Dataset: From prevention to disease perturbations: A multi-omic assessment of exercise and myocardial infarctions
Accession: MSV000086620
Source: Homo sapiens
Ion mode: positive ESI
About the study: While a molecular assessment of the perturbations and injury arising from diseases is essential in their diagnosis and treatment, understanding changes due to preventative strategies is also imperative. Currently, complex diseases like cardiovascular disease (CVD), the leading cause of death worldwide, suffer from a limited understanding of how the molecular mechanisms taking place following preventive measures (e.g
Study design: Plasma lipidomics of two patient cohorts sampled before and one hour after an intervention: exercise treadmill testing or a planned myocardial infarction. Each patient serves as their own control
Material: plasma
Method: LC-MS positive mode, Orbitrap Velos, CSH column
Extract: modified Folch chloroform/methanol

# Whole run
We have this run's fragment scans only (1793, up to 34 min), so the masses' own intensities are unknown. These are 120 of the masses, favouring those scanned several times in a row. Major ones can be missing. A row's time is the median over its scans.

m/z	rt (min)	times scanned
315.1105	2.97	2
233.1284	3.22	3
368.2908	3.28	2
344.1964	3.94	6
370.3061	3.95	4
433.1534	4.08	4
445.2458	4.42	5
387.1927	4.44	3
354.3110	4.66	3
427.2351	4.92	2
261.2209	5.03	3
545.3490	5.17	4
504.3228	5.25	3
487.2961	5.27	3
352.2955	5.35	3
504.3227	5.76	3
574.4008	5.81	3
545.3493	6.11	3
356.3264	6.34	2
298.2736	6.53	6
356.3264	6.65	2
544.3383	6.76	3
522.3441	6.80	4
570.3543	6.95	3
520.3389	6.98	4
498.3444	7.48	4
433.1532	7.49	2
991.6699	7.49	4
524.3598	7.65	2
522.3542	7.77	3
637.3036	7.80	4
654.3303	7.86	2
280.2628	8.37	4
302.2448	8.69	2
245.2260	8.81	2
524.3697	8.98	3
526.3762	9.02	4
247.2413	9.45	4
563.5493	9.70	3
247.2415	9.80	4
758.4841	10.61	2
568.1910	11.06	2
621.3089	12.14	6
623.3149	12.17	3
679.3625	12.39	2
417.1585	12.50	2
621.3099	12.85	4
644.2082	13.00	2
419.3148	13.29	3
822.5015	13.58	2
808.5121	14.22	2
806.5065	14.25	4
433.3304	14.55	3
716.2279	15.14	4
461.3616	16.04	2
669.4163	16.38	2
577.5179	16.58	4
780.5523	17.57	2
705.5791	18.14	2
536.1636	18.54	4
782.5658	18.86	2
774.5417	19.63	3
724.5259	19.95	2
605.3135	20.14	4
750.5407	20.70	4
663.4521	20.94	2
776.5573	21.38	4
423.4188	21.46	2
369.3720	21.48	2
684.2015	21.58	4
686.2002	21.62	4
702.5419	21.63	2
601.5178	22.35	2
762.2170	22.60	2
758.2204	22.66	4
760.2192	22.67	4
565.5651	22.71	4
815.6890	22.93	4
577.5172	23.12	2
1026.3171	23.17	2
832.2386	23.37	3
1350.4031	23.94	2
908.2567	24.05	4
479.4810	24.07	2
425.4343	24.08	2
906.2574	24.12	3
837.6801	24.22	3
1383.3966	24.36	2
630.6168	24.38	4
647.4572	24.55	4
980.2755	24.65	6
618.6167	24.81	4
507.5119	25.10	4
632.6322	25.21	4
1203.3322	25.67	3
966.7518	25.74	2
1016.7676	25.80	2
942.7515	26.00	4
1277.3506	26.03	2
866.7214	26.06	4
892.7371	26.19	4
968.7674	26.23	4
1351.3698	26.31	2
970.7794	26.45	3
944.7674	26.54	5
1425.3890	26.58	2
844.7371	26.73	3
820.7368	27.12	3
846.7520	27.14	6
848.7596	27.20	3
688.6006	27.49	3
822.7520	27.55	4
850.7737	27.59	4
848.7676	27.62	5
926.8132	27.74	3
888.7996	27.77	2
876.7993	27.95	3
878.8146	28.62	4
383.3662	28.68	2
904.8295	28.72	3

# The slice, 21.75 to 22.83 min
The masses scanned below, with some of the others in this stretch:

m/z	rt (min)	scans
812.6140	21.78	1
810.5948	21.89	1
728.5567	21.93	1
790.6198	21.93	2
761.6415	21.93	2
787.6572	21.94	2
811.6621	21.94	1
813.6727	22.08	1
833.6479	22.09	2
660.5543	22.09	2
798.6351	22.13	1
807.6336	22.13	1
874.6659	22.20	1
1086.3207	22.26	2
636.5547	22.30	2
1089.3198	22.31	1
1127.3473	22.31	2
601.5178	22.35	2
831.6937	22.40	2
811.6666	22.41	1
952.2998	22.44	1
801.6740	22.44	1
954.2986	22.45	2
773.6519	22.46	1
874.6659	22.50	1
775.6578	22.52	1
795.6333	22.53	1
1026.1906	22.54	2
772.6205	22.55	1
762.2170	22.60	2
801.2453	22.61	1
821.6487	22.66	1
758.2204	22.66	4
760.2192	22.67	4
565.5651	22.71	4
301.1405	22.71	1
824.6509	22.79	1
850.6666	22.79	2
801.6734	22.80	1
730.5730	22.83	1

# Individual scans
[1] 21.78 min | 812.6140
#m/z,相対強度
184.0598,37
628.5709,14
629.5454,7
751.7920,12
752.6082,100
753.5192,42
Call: Tentative composition C46H87NO8P+. (p = 0.68).
Annotated peaks: 184.0598 = C8H10NO4+; 752.6082 = C45H85O6P+•

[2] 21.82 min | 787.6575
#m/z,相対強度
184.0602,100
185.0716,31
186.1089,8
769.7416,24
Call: Tentative composition C45H90N2O6P+. What was isolated is the M+2 isotope of that ion.

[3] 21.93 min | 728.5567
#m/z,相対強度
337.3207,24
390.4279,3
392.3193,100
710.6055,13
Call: Tentative composition C41H79NO7P+. This scan alone may not settle the call. (p = 0.84)

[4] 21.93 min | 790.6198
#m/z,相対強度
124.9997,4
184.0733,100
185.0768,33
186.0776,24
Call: Likely the lipid PC 36:1 (C44H86NO8P, [M+H]+). What was isolated is the M+2 isotope of that ion. (p = 0.75)

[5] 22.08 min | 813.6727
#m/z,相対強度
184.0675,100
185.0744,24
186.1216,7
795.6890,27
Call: Tentative composition C47H92N2O6P+. What was isolated is the M+2 isotope of that ion.

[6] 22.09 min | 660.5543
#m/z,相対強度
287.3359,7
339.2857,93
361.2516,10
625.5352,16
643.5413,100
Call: Tentative composition C41H74NO5+. This scan alone may not settle the call. Much of the strong signal is not assigned to this ion.

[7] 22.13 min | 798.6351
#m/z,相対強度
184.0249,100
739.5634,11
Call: Tentative composition C46H89NO7P+. This scan alone may not settle the call.

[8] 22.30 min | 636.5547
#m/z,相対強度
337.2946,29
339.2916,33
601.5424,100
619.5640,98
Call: Tentative composition C39H74NO5+. (p = 0.82).
Annotated peaks: 339.2916 = C24H37N+•; 601.5424 = C39H71NO3+•

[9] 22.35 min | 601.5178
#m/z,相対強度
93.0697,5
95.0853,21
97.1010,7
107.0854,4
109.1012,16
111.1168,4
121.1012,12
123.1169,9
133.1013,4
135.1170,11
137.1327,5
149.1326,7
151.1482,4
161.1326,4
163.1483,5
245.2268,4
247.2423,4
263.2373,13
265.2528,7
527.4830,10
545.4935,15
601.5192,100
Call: Tentative composition C39H69O4+. (p = 0.85).
Annotated peaks: 93.0697 = C7H9+; 95.0853 = C7H11+; 97.1010 = C7H13+; 107.0854 = C8H11+; 109.1012 = C8H13+; 111.1168 = C8H15+; 121.1012 = C9H13+; 123.1169 = C9H15+; 133.1013 = C10H13+; 135.1170 = C10H15+; 137.1327 = C10H17+; 149.1326 = C11H17+; 151.1482 = C11H19+; 161.1326 = C12H17+; 163.1483 = C12H19+; 245.2268 = C18H29+; 247.2423 = C18H31+; 263.2373 = C18H31O+; 265.2528 = C18H33O+; 527.4830 = C36H63O2+ (loss of C3H6O2); 545.4935 = C36H65O3+ (loss of C3H4O); 601.5192 = precursor

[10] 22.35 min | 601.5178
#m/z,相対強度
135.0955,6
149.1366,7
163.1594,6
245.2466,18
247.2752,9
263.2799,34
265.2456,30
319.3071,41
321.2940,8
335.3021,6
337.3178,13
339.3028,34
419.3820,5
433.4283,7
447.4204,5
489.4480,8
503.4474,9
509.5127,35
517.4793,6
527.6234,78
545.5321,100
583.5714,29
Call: Tentative composition C39H69O4+.

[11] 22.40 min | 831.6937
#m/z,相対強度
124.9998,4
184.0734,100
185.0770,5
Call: C47H96N2O7P+; most likely C47H95N2O7P as [M+H]+. No structure assigned. (p = 0.85).
Annotated peaks: 124.9998 = C2H6O4P+; 184.0734 = C5H15NO4P+

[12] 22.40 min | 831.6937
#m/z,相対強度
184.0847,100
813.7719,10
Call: C47H96N2O7P+; most likely C47H95N2O7P as [M+H]+. No structure assigned. This scan alone may not settle the call. (p = 0.79).
Annotated peaks: 184.0847 = C8H12N2O3+•

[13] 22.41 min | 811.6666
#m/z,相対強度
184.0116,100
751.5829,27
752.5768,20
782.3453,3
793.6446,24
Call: Tentative composition C47H92N2O6P+. This scan alone may not settle the call.

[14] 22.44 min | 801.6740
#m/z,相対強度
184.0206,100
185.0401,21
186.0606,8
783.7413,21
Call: Tentative composition C46H92N2O6P+. What was isolated is the M+2 isotope of that ion.

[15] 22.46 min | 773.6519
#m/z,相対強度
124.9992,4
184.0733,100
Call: Level 3: SM 39:1;O2 | C44H89N2O6P | [M+H]+.
Annotated peaks: 184.0733 = C5H15NO4P+

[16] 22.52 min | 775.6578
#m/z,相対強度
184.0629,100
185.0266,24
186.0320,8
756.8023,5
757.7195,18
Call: Tentative composition C44H90N2O6P+. What was isolated is the M+2 isotope of that ion.

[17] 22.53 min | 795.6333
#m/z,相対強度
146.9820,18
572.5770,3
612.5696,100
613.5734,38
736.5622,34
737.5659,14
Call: Comes out with scan 15, and together they fit one molecule, C44H89N2O6P, as [M+H]+ there and [M+Na]+ here. The ion is then C44H89N2NaO6P+.
Annotated peaks: 146.9820 = C2H5NaO4P+; 736.5622 = C41H80NNaO6P+ (loss of C3H9N)

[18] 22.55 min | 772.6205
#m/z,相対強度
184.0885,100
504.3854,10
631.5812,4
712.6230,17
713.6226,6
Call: Tentatively the lipid PC O-36:2 (C44H86NO7P, [M+H]+). This scan alone may not settle the call. (p = 0.69).
Annotated peaks: 713.6226 = C43H86O5P+ (loss of CHNO2)

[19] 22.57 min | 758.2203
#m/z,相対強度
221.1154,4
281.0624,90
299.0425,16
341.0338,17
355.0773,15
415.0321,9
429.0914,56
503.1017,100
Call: Likely siloxane background ion. This scan alone may not settle the call. (p = 0.93)

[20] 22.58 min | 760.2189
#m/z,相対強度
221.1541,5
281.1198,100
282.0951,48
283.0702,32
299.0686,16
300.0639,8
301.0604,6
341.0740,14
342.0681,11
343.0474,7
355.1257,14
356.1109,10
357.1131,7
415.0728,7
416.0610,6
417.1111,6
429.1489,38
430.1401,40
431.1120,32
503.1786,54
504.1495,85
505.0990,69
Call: Likely siloxane background ion. This scan alone may not settle the call. (p = 0.93)

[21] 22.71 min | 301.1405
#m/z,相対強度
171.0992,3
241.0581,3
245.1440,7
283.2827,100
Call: Tentative composition C16H22NaO4+.

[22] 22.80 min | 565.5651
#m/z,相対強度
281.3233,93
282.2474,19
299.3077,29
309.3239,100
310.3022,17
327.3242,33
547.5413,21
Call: Tentative composition C36H73N2O2+.

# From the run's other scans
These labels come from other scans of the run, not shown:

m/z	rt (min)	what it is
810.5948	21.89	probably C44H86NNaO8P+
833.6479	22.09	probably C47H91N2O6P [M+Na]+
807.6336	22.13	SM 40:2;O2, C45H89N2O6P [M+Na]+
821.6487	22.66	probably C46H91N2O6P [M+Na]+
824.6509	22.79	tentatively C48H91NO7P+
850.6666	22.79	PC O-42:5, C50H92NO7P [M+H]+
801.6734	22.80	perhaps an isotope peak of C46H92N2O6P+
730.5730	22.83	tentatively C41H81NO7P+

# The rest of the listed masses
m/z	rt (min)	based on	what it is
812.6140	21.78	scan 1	tentatively C46H87NO8P+
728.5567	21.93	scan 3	tentatively C41H79NO7P+
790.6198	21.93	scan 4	perhaps an isotope peak of C44H87NO8P+
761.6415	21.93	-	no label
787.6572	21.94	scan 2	perhaps an isotope peak of C45H90N2O6P+
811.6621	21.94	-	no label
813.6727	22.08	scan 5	perhaps an isotope peak of C47H92N2O6P+
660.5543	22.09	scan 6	tentatively C41H74NO5+ (the spectrum may be mixed)
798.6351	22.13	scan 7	tentatively C46H89NO7P+
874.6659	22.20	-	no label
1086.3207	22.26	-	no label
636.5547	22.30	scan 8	tentatively C39H74NO5+
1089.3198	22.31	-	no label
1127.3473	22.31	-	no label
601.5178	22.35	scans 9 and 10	tentatively C39H69O4+
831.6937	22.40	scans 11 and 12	probably C47H95N2O7P [M+H]+
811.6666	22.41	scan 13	tentatively C47H92N2O6P+
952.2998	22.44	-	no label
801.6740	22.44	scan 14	perhaps an isotope peak of C46H92N2O6P+
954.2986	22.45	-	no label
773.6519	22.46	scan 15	SM 39:1;O2, C44H89N2O6P [M+H]+
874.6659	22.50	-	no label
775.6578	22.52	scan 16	perhaps an isotope peak of C44H90N2O6P+
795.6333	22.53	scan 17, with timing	probably [M+Na]+ of the molecule that gives 773.6519 (SM 39:1;O2)
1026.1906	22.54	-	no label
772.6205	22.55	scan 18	tentatively PC O-36:2, C44H86NO7P [M+H]+
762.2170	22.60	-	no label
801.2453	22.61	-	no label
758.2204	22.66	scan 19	probably a siloxane background ion
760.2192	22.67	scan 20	probably a siloxane background ion
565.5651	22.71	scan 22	tentatively C36H73N2O2+
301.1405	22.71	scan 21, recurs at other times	tentatively C16H22NaO4+ (perhaps background, or a peak's tail)

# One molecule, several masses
- At 22.46 min, 2 masses probably come from one molecule, SM 39:1;O2 (C44H89N2O6P): 773.6519 [M+H]+ and 795.6333 [M+Na]+.